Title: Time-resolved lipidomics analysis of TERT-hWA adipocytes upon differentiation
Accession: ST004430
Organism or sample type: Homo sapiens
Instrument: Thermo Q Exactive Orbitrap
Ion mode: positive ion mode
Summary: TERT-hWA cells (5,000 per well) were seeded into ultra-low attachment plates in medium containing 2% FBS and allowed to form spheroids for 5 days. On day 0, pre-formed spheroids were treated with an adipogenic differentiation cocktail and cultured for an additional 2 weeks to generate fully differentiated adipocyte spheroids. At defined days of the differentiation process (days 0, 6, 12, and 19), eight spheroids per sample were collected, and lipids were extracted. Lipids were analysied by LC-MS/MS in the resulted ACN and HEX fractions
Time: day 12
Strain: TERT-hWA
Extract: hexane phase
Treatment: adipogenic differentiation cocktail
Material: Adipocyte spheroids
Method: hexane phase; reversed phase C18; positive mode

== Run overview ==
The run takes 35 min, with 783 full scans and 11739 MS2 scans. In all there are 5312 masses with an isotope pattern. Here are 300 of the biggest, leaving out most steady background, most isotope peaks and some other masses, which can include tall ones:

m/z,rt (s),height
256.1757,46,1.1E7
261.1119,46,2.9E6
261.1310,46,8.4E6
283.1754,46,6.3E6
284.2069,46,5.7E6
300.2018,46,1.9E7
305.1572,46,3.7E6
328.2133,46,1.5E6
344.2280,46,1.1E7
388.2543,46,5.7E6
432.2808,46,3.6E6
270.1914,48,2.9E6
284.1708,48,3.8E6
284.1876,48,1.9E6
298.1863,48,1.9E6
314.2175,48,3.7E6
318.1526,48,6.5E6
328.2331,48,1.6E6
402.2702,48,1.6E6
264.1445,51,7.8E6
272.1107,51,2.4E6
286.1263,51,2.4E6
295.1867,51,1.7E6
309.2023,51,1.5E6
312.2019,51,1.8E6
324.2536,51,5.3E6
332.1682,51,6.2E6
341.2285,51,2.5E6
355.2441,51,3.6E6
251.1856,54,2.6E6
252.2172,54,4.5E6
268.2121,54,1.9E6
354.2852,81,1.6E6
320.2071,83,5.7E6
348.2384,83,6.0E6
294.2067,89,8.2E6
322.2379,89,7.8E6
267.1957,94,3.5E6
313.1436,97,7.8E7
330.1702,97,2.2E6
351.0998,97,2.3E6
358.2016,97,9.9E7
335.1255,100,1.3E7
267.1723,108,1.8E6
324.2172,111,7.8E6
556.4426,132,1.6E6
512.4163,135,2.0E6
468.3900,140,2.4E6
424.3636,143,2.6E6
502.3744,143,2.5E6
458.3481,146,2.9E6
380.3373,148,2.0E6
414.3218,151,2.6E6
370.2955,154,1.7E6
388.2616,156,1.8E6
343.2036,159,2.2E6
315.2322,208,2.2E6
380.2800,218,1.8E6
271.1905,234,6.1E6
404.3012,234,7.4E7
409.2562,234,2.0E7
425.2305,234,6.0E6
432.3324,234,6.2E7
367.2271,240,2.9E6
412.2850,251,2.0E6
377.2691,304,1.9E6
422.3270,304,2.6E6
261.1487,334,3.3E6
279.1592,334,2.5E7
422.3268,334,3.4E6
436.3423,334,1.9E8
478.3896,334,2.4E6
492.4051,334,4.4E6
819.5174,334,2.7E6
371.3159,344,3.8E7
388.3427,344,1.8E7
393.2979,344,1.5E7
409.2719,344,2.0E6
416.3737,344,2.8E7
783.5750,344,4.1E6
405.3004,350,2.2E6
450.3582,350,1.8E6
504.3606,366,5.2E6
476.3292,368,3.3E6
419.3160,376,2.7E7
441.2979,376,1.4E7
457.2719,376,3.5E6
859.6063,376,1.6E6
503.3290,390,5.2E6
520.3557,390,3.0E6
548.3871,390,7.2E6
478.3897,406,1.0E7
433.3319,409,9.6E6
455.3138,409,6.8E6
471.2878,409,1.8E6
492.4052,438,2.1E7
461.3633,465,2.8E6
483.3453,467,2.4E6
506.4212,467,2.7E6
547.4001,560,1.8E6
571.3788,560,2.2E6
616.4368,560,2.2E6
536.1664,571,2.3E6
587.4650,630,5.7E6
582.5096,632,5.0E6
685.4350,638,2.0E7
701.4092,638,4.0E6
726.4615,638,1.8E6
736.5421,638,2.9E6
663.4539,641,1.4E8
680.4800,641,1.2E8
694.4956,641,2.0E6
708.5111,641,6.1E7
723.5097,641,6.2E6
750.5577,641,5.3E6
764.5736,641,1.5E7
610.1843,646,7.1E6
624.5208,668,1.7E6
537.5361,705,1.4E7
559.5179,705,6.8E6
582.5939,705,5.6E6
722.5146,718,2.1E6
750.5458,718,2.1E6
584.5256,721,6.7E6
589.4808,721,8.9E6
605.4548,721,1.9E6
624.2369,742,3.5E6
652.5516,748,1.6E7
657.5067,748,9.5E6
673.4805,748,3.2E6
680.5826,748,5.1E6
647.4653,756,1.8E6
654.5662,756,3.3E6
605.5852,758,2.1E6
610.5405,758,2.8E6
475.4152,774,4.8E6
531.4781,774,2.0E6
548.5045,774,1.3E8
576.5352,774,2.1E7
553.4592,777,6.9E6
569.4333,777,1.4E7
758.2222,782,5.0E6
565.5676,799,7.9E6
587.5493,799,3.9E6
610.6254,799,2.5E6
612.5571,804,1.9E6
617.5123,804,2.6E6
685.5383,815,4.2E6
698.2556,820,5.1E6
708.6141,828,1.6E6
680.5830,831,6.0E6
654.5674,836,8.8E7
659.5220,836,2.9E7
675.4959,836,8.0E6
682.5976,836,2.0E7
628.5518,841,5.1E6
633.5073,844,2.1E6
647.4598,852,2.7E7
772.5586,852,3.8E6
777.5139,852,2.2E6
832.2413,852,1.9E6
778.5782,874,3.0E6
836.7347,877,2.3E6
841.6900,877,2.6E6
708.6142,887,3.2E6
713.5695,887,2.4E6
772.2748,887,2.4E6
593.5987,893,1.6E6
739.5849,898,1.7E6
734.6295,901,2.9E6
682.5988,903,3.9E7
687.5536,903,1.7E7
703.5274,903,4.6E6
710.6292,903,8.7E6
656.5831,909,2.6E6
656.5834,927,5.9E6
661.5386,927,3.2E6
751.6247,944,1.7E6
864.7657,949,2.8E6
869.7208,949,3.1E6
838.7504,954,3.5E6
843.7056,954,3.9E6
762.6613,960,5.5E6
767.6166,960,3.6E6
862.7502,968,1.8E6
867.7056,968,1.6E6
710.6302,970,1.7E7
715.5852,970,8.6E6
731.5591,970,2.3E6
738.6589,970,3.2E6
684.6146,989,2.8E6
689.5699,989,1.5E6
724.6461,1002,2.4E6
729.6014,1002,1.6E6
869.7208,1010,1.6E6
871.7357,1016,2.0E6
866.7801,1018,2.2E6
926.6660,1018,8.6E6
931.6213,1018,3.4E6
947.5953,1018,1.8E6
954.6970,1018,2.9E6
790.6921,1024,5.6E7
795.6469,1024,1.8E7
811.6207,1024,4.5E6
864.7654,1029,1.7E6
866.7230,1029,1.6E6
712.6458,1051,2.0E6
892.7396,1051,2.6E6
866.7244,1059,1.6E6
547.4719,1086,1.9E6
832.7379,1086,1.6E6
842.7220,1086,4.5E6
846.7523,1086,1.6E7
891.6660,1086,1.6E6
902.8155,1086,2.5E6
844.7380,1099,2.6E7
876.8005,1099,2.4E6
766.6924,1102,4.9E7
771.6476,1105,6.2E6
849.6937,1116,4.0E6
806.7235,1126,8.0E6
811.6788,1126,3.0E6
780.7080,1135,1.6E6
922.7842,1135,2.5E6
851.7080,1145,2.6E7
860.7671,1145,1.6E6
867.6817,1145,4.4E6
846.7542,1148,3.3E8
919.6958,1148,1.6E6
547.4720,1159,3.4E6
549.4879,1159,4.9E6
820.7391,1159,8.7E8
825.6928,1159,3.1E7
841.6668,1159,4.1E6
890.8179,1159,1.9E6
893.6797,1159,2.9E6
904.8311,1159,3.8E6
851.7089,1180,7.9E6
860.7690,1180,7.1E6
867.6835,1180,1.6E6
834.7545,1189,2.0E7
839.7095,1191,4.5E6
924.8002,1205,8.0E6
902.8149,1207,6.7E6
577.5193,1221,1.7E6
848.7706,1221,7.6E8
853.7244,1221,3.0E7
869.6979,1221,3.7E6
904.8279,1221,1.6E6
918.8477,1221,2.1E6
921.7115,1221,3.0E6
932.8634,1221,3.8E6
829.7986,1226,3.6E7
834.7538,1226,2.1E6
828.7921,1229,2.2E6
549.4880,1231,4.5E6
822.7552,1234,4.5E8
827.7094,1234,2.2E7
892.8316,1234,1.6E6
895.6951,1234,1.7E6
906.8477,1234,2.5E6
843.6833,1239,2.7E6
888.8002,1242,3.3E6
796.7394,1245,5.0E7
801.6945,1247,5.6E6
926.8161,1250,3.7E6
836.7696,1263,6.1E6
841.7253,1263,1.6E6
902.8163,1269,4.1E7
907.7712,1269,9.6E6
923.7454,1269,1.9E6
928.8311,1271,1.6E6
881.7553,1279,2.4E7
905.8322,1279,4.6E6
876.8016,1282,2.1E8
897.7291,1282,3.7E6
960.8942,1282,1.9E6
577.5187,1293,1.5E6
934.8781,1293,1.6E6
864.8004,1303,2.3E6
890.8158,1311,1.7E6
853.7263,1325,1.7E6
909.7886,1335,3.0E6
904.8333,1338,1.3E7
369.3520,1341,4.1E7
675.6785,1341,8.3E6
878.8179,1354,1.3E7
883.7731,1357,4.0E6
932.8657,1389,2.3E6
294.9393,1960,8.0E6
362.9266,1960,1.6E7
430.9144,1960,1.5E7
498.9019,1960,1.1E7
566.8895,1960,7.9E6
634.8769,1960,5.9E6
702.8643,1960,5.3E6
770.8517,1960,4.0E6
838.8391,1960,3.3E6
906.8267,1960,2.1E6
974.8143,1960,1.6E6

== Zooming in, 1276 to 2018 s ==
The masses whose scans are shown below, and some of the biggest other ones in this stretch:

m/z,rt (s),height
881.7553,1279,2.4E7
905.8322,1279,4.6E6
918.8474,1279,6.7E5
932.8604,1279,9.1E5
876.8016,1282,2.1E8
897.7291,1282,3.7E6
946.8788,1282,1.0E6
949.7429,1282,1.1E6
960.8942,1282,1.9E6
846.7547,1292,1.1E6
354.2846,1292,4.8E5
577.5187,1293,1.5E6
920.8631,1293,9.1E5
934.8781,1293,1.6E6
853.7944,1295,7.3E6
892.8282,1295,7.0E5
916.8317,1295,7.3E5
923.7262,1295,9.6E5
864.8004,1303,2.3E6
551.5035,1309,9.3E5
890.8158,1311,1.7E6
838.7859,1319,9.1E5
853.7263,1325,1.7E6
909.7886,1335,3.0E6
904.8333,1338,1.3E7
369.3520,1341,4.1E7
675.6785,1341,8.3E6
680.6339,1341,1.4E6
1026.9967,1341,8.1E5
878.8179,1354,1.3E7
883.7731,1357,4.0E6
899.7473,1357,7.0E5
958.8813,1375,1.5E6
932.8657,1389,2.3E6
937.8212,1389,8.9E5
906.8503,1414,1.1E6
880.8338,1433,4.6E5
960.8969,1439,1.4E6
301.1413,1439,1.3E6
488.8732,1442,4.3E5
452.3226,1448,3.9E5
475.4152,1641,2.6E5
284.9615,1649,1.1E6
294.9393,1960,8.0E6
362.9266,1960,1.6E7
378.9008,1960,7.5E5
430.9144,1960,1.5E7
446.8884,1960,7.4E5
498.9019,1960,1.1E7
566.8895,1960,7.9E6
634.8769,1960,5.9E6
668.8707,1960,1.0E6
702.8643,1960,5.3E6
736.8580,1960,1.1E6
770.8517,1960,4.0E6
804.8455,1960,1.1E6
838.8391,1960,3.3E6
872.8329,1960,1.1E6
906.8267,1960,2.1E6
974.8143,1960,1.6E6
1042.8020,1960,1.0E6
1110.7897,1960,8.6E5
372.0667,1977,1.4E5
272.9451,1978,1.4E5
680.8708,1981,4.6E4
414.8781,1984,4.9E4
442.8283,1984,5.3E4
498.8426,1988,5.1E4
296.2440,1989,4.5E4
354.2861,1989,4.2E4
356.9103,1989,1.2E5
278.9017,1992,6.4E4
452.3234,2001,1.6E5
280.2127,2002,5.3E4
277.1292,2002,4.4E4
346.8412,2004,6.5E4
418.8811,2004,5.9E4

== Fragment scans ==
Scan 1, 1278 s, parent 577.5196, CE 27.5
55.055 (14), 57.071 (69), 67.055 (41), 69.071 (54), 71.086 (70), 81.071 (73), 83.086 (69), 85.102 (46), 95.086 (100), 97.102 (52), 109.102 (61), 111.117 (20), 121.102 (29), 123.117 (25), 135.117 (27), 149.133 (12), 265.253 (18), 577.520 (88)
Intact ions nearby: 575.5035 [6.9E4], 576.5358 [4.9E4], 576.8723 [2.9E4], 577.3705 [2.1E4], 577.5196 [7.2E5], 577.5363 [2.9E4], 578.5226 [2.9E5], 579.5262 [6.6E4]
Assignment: Composition C37H69O4+; not identified further. Class: Glycerolipids.
Peaks: 577.520 = C37H69O4+ precursor; 265.253 = C18H33O+; 149.133 = C11H17+; 135.117 = C10H15+; 123.117 = C9H15+; 121.102 = C9H13+; 111.117 = C8H15+; 109.102 = C8H13+; 97.102 = C7H13+; 95.086 = C7H11+; 85.102 = C6H13+; 83.086 = C6H11+; 81.071 = C6H9+; 71.086 = C5H11+; 69.071 = C5H9+; 67.055 = C5H7+; 57.071 = C4H9+; 55.055 = C4H7+

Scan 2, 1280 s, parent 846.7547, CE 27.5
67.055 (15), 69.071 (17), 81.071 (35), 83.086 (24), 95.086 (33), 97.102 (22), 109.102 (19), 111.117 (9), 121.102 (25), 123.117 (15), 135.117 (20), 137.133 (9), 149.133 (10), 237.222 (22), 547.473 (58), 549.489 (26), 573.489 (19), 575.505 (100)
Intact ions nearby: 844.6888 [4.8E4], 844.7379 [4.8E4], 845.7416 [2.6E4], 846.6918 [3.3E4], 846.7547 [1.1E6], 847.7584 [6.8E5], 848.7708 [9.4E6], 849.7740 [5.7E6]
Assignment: triacylglycerol; TG 50:3; C53H96O6; [M+NH4]+.
Peaks: 575.505 = C37H67O4+; 573.489 = C37H65O4+; 549.489 = C35H65O4+; 547.473 = C35H63O4+; 237.222 = C16H29O+; 149.133 = C11H17+; 137.133 = C10H17+; 135.117 = C10H15+; 123.117 = C9H15+; 121.102 = C9H13+; 111.117 = C8H15+; 109.102 = C8H13+; 97.102 = C7H13+; 95.086 = C7H11+; 83.086 = C6H11+; 81.071 = C6H9+; 69.071 = C5H9+; 67.055 = C5H7+

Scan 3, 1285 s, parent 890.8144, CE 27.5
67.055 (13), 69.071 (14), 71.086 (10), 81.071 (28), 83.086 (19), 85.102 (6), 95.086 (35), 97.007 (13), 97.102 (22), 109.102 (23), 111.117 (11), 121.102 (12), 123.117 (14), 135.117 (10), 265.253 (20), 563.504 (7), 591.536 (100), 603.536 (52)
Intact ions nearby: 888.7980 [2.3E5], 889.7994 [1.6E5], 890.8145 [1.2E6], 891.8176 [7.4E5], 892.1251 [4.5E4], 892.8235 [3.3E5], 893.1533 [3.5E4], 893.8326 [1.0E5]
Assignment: Lipid: TG 53:2 (C56H104O6, [M+NH4]+). Only the total of carbons and double bonds is known.
Peaks: 603.536 = C39H71O4+; 591.536 = C38H71O4+; 563.504 = C36H67O4+; 265.253 = C18H33O+; 135.117 = C10H15+; 123.117 = C9H15+; 121.102 = C9H13+; 111.117 = C8H15+; 109.102 = C8H13+; 97.102 = C7H13+; 95.086 = C7H11+; 85.102 = C6H13+; 83.086 = C6H11+; 81.071 = C6H9+; 71.086 = C5H11+; 69.071 = C5H9+; 67.055 = C5H7+

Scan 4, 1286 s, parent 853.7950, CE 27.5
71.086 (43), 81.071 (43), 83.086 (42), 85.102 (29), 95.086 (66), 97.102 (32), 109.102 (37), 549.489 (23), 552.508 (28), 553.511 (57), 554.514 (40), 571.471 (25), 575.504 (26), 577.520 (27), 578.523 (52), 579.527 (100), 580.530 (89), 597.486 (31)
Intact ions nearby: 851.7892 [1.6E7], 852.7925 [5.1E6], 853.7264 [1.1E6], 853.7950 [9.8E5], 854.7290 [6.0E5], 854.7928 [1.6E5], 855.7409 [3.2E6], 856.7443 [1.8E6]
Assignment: Composition C52H105N2O6+; not identified further. This ion alone may not settle the call.
Peaks: 577.520 = C32H69N2O6+; 575.504 = C32H67N2O6+; 571.471 = C32H63N2O6+; 109.102 = C8H13+; 97.102 = C7H13+; 95.086 = C7H11+; 85.102 = C6H13+; 83.086 = C6H11+; 81.071 = C6H9+; 71.086 = C5H11+

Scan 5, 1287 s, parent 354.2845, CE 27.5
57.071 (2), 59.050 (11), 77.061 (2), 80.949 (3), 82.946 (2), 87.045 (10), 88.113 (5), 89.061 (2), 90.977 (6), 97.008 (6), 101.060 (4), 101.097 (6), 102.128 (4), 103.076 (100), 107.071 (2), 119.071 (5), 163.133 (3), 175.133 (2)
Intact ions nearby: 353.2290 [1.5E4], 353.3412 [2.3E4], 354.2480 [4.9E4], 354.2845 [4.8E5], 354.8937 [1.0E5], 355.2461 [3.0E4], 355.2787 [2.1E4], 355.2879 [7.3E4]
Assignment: C17H40NO6+; most likely C17H36O6 as [M+NH4]+. No structure assigned. Class: Organooxygen compounds.
Peaks: 119.071 = C5H11O3+; 103.076 = C5H11O2+; 101.097 = C6H13O+; 87.045 = C4H7O2+; 59.050 = C3H7O+
Ranked candidates for C17H36O6 [M+NH4]+: CCCCOCCOCCOCOCCOCCOCCCC, p=0.24; something else, p=0.76

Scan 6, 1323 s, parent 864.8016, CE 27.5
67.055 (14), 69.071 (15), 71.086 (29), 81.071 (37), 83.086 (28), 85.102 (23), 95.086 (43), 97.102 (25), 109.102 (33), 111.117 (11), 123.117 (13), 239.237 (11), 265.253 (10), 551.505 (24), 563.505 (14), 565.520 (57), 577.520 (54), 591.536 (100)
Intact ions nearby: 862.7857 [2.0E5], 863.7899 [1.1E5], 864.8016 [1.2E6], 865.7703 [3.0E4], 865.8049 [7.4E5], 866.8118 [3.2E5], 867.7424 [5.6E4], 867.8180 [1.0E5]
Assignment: Level 3: TG 51:1 | C54H102O6 | [M+NH4]+.
Peaks: 591.536 = C38H71O4+; 577.520 = C37H69O4+; 565.520 = C36H69O4+; 563.505 = C36H67O4+; 551.505 = C35H67O4+; 265.253 = C18H33O+; 239.237 = C16H31O+; 123.117 = C9H15+; 111.117 = C8H15+; 109.102 = C8H13+; 97.102 = C7H13+; 95.086 = C7H11+; 85.102 = C6H13+; 83.086 = C6H11+; 81.071 = C6H9+; 71.086 = C5H11+; 69.071 = C5H9+; 67.055 = C5H7+

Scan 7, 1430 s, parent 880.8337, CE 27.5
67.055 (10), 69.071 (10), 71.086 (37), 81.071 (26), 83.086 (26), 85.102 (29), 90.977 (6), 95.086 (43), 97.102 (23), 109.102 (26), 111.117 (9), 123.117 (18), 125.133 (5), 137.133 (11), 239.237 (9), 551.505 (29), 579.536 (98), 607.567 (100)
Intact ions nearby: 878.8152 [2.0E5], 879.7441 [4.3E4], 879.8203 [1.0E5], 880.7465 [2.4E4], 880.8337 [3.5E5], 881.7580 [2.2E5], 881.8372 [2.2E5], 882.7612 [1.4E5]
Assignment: triacylglycerol; TG 52:0; C55H106O6; [M+NH4]+.
Peaks: 607.567 = C39H75O4+; 579.536 = C37H71O4+; 551.505 = C35H67O4+; 137.133 = C10H17+; 125.133 = C9H17+; 123.117 = C9H15+; 111.117 = C8H15+; 109.102 = C8H13+; 97.102 = C7H13+; 95.086 = C7H11+; 85.102 = C6H13+; 83.086 = C6H11+; 81.071 = C6H9+; 71.086 = C5H11+; 69.071 = C5H9+; 67.055 = C5H7+

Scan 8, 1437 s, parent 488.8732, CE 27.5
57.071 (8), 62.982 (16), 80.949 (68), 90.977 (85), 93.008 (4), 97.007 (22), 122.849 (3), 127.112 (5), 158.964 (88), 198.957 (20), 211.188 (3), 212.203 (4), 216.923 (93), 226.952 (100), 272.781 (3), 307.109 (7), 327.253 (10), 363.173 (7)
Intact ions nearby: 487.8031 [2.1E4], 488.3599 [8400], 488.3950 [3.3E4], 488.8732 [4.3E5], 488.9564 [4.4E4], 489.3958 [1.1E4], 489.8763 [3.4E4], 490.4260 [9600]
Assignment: Reads as inorganic or metal-containing ion.

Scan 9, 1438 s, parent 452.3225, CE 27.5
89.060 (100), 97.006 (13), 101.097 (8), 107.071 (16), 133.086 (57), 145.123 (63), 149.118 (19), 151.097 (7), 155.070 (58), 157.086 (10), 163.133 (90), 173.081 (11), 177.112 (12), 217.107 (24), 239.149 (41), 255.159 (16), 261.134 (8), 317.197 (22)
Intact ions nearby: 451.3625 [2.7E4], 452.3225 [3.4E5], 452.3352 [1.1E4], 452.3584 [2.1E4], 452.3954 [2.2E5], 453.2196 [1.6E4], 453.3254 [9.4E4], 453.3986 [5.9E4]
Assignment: [M+NH4]+ of C22H42O8, probably Bis[2-(2-butoxyethoxy)ethyl] hexandioate, CCCCOCCOCCOC(=O)CCCCC(=O)OCCOCCOCCCC.
Peaks: 239.149 = C10H23O6+; 217.107 = C10H17O5+; 177.112 = C8H17O4+; 173.081 = C8H13O4+; 163.133 = C8H19O3+; 157.086 = C8H13O3+; 155.070 = C8H11O3+; 151.097 = C6H15O4+; 149.118 = C7H17O3+; 145.123 = C8H17O2+; 133.086 = C6H13O3+; 107.071 = C4H11O3+; 101.097 = C6H13O+; 89.060 = C4H9O2+
Ranked candidates for C22H42O8 [M+NH4]+: Bis[2-(2-butoxyethoxy)ethyl] hexandioate, CCCCOCCOCCOC(=O)CCCCC(=O)OCCOCCOCCCC, p=0.72; something else, p=0.28

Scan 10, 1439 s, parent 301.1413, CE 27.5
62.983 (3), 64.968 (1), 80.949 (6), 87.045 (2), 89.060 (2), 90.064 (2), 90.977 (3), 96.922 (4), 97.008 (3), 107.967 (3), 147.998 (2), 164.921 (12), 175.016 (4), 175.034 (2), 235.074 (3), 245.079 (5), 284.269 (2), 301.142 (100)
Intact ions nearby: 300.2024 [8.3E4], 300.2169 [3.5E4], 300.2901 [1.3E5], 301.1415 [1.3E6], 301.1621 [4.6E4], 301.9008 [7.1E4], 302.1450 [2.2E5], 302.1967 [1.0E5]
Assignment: Ion formula probably C16H22NaO4+.

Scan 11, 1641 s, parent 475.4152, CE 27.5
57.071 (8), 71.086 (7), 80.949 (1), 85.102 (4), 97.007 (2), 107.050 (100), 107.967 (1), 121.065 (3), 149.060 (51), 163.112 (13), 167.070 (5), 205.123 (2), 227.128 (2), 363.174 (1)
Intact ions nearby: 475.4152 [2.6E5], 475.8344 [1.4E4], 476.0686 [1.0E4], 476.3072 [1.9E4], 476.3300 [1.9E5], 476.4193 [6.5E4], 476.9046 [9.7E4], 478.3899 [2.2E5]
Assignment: [M+H]+ of C31H54O3; probably octadecyl 3-(3-tert-butyl-4-hydroxyphenyl)propanoate, CCCCCCCCCCCCCCCCCCOC(=O)CCc1ccc(O)c(C(C)(C)C)c1 or a near isomer. Class: Fatty Acyls.
Peaks: 167.070 = C9H11O3+; 163.112 = C11H15O+; 149.060 = C9H9O2+; 107.050 = C7H7O+; 85.102 = C6H13+; 71.086 = C5H11+; 57.071 = C4H9+

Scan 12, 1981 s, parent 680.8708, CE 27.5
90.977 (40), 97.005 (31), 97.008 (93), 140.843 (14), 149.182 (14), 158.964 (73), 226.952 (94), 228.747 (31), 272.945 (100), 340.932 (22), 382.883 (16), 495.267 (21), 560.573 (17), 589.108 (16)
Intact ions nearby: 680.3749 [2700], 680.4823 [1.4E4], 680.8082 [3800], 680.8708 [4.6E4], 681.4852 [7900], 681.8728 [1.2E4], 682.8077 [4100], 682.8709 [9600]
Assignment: Reads as inorganic or metal-containing ion.

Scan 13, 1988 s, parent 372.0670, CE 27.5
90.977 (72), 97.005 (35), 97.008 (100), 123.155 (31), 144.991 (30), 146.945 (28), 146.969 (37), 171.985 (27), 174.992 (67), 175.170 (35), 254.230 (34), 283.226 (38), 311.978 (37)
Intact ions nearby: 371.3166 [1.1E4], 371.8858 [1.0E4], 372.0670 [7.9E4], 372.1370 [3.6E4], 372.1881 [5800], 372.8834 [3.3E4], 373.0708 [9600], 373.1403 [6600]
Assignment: Reads as inorganic or metal-containing ion. This scan alone may not settle the call.

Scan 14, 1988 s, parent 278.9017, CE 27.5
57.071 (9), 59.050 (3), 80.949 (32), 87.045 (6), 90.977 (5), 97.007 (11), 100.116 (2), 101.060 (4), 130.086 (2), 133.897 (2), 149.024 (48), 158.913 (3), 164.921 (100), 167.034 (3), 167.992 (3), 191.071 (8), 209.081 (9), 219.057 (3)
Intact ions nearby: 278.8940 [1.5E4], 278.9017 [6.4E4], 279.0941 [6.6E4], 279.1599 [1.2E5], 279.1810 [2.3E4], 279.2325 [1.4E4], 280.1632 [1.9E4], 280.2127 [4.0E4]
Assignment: By mass alone: 57.071 C4H9+. No confident formula. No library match. The spectrum may be mixed.

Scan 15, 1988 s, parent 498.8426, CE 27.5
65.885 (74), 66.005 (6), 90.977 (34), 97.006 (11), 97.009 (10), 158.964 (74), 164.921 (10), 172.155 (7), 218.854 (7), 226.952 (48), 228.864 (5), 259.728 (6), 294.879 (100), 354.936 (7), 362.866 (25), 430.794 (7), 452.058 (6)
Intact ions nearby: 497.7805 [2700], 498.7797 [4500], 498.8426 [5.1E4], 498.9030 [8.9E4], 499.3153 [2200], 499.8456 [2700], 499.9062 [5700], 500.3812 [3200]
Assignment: Reads as inorganic or metal-containing ion. The spectrum may be mixed.

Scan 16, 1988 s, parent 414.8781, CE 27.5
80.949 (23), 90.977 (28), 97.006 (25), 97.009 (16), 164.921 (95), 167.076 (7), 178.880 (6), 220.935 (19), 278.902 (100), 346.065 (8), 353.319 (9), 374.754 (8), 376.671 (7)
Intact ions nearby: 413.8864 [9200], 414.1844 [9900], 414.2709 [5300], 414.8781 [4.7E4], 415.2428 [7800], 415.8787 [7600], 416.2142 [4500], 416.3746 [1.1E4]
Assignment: Reads as inorganic or metal-containing ion.

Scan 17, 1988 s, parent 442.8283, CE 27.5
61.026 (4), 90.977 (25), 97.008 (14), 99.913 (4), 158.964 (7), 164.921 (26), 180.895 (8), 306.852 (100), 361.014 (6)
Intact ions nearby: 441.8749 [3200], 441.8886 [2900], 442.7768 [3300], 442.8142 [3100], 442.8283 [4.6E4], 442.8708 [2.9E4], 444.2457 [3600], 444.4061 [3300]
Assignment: Reads as inorganic or metal-containing ion.

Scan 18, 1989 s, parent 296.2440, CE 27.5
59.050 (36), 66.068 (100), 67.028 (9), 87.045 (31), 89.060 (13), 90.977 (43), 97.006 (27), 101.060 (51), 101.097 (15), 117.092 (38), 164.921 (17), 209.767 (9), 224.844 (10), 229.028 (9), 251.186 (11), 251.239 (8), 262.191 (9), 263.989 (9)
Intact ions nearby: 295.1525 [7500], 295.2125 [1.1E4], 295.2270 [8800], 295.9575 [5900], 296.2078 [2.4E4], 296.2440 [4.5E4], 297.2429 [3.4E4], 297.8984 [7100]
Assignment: Ion formula probably C14H34NO5+. This spectrum alone may not be enough to confirm it. The spectrum may be mixed.
Peaks: 251.186 = C12H27O5+ (loss of C2H7N); 117.092 = C6H13O2+; 101.097 = C6H13O+; 101.060 = C5H9O2+; 89.060 = C4H9O2+; 87.045 = C4H7O2+; 59.050 = C3H7O+
Ranked candidates for C14H30O5 [M+NH4]+: 1-[2-[2-[2-(2-ethoxyethoxy)ethoxy]ethoxy]ethoxy]butane, CCCCOCCOCCOCCOCCOCC, p=0.35; something else, p=0.65

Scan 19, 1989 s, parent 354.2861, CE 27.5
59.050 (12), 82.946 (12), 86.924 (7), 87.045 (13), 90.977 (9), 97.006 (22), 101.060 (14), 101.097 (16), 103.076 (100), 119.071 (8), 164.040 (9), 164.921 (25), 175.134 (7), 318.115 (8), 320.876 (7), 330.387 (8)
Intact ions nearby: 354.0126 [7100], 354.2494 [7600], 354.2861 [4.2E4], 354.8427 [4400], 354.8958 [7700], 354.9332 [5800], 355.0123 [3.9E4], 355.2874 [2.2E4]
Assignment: By mass alone: 119.071 C5H11O3+, 103.076 C5H11O2+, 101.097 C6H13O+, 101.060 C5H9O2+, 87.045 C4H7O2+, 59.050 C3H7O+. No confident formula. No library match.

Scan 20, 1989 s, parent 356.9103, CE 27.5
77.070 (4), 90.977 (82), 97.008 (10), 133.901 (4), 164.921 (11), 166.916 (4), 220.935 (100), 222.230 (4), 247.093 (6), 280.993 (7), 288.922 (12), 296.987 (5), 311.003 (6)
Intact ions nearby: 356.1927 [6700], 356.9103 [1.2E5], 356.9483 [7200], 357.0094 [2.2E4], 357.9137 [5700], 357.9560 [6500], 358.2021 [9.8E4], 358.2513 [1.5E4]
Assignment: Reads as inorganic or metal-containing ion. This scan alone may not settle the call.

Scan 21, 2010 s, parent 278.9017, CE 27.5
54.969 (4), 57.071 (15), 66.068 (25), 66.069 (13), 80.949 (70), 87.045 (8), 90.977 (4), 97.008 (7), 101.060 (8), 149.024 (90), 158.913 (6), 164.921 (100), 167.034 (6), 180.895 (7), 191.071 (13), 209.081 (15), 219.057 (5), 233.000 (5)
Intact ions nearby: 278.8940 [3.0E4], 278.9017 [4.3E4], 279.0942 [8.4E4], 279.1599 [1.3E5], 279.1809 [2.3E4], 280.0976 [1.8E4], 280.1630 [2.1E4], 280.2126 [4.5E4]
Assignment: By mass alone: 57.071 C4H9+. No confident formula. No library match. The spectrum may be mixed.

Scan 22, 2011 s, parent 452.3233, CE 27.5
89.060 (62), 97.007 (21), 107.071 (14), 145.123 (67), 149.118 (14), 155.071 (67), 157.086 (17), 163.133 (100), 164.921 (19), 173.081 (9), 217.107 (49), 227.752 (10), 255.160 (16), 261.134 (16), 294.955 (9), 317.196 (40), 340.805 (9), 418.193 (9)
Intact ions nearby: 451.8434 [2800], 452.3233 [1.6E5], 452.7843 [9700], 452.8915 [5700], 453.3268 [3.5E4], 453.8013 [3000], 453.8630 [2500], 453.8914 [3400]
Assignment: Tentatively Bis[2-(2-butoxyethoxy)ethyl] hexandioate, CCCCOCCOCCOC(=O)CCCCC(=O)OCCOCCOCCCC (C22H42O8, [M+NH4]+).
Peaks: 217.107 = C10H17O5+; 173.081 = C8H13O4+; 163.133 = C8H19O3+; 157.086 = C8H13O3+; 155.071 = C8H11O3+; 149.118 = C7H17O3+; 145.123 = C8H17O2+; 107.071 = C4H11O3+; 89.060 = C4H9O2+
Ranked candidates for C22H42O8 [M+NH4]+: Bis[2-(2-butoxyethoxy)ethyl] hexandioate, CCCCOCCOCCOC(=O)CCCCC(=O)OCCOCCOCCCC, p=0.67; bis[2-(2-butoxyethoxy)ethyl] 2-propylpropanedioate, CCCCOCCOCCOC(=O)C(CCC)C(=O)OCCOCCOCCCC, p=0.03; something else, p=0.30

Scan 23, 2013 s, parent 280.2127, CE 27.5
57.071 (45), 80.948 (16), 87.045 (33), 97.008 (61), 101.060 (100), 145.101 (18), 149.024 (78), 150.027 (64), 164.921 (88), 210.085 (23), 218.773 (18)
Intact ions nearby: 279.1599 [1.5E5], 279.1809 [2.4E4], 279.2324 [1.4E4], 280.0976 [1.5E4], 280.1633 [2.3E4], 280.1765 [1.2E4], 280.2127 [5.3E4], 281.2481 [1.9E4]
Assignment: By mass alone: 57.071 C4H9+. No confident formula. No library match. The spectrum may be mixed.

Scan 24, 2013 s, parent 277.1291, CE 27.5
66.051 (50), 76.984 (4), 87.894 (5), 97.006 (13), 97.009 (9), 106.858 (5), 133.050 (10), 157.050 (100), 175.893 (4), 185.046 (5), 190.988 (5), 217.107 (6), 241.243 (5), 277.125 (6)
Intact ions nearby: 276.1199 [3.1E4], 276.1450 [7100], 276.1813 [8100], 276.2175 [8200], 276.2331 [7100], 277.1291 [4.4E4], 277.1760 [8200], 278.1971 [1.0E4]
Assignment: Tentatively Triethyl citrate, CCOC(=O)CC(O)(CC(=O)OCC)C(=O)OCC (C12H20O7, [M+H]+).
Peaks: 217.107 = C10H17O5+ (loss of C2H4O2); 157.050 = C7H9O4+; 133.050 = C5H9O4+
Ranked candidates for C12H20O7 [M+H]+: Triethyl citrate, CCOC(=O)CC(O)(CC(=O)OCC)C(=O)OCC, p=0.56; diethyl 3-hydroxy-3-(2-methoxyacetyl)pentanedioate, CCOC(=O)CC(O)(CC(=O)OCC)C(=O)COC, p=0.05; something else, p=0.39

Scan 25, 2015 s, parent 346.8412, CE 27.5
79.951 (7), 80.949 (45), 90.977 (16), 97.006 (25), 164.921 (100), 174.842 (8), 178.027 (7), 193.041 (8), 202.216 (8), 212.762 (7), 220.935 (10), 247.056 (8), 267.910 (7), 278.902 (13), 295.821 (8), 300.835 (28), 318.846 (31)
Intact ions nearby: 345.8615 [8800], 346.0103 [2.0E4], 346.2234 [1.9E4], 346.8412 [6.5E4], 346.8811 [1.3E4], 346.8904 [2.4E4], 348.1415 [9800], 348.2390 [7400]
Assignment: Reads as inorganic or metal-containing ion.

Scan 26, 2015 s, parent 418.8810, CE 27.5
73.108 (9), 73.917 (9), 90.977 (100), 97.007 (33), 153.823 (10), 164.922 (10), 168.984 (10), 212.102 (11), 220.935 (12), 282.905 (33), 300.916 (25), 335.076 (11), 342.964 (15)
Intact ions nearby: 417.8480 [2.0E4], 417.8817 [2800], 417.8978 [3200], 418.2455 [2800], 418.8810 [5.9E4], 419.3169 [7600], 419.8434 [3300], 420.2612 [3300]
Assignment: Reads as inorganic or metal-containing ion.

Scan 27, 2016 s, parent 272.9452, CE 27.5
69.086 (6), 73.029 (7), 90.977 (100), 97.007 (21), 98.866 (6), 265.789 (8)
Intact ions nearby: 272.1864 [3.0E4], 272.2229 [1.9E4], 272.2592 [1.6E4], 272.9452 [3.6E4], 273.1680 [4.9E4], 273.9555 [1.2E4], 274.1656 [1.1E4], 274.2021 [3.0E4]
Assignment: Reads as inorganic or metal-containing ion. This scan alone may not settle the call. The spectrum may be mixed.

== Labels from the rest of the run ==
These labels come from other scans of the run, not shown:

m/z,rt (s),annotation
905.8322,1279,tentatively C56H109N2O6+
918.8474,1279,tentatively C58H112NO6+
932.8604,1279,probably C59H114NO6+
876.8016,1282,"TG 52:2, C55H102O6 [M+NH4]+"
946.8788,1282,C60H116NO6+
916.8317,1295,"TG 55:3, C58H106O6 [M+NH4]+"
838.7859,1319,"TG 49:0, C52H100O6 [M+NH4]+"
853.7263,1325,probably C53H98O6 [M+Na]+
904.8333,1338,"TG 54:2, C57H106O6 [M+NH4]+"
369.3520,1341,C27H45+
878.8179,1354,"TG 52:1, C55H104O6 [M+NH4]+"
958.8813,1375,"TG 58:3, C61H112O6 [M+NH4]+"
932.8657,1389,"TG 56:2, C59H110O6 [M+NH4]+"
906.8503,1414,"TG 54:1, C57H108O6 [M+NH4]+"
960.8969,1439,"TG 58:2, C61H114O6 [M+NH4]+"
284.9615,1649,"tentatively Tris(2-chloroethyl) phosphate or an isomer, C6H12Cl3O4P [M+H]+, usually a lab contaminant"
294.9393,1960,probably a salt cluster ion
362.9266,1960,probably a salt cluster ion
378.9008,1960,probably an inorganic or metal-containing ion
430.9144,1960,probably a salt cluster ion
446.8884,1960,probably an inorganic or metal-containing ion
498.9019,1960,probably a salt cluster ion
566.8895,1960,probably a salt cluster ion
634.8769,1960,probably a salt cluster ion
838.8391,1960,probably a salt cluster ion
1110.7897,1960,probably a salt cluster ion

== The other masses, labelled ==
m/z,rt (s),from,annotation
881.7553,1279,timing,probably [M+Na]+ of the molecule that gives 876.8016 (TG 52:2)
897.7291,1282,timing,probably [M+K]+ of the molecule that gives 876.8016 (TG 52:2)
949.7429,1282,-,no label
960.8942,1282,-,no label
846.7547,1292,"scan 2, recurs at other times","TG 50:3, C53H96O6 [M+NH4]+ (perhaps background, or a peak's tail)"
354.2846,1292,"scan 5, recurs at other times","probably C17H36O6 [M+NH4]+ (perhaps background, or a peak's tail)"
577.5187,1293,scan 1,C37H69O4+
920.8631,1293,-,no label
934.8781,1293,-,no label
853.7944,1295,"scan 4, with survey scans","probably an isotope peak of 850.7861, and not the ion that its scan alone suggests"
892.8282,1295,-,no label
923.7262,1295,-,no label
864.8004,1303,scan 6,"TG 51:1, C54H102O6 [M+NH4]+"
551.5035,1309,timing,probably an in-source fragment of the molecule that gives 864.8004 (TG 51:1)
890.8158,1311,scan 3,"TG 53:2, C56H104O6 [M+NH4]+"
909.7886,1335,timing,probably [M+Na]+ of the molecule that gives 904.8333 (TG 54:2)
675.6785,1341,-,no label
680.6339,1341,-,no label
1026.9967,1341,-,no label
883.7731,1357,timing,probably [M+Na]+ of the molecule that gives 878.8179 (TG 52:1)
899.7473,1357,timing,probably [M+K]+ of the molecule that gives 878.8179 (TG 52:1)
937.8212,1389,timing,probably [M+Na]+ of the molecule that gives 932.8657 (TG 56:2)
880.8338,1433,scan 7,"TG 52:0, C55H106O6 [M+NH4]+"
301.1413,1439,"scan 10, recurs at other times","tentatively C16H22NaO4+ (perhaps background, or a peak's tail)"
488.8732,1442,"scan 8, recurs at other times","probably an inorganic or metal-containing ion (perhaps background, or a peak's tail)"
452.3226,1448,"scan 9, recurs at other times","likely Bis[2-(2-butoxyethoxy)ethyl] hexandioate, C22H42O8 [M+NH4]+, usually a lab contaminant (perhaps background, or a peak's tail)"
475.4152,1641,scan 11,"likely octadecyl 3-(3-tert-butyl-4-hydroxyphenyl)propanoate or an isomer, C31H54O3 [M+H]+, usually a lab contaminant"
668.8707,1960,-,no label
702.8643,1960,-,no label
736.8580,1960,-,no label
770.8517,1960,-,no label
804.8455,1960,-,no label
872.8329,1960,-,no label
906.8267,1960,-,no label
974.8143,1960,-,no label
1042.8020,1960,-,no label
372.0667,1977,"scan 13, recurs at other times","probably an inorganic or metal-containing ion (perhaps background, or a peak's tail)"
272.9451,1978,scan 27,probably an inorganic or metal-containing ion
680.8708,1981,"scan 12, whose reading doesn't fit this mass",no label
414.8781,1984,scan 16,probably an inorganic or metal-containing ion
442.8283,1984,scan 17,probably an inorganic or metal-containing ion
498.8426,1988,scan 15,probably an inorganic or metal-containing ion
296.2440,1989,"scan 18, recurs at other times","tentatively C14H34NO5+ (the spectrum may be mixed) (perhaps background, or a peak's tail)"
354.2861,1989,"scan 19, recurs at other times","no label (perhaps background, or a peak's tail)"
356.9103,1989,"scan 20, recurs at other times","probably an inorganic or metal-containing ion (perhaps background, or a peak's tail)"
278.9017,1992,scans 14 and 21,no label
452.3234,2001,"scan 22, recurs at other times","tentatively Bis[2-(2-butoxyethoxy)ethyl] hexandioate, C22H42O8 [M+NH4]+, usually a lab contaminant (perhaps background, or a peak's tail)"
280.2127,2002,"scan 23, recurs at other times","no label (perhaps background, or a peak's tail)"
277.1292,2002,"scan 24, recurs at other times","tentatively Triethyl citrate, C12H20O7 [M+H]+, usually a lab contaminant (perhaps background, or a peak's tail)"
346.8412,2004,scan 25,probably an inorganic or metal-containing ion
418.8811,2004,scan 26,probably an inorganic or metal-containing ion

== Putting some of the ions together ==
- At 1282 s, 3 masses probably come from one molecule, TG 52:2 (C55H102O6): 876.8016 [M+NH4]+, 881.7553 [M+Na]+ and 897.7291 [M+K]+.
- At 1303 s, 2 masses probably come from one molecule, TG 51:1 (C54H102O6): 864.8004 [M+NH4]+ and 551.5035 fragment.
- At 1338 s, 2 masses probably come from one molecule, TG 54:2 (C57H106O6): 904.8333 [M+NH4]+ and 909.7886 [M+Na]+.
- At 1354 s, 3 masses probably come from one molecule, TG 52:1 (C55H104O6): 878.8179 [M+NH4]+, 883.7731 [M+Na]+ and 899.7473 [M+K]+.
- At 1389 s, 2 masses probably come from one molecule, TG 56:2 (C59H110O6): 932.8657 [M+NH4]+ and 937.8212 [M+Na]+.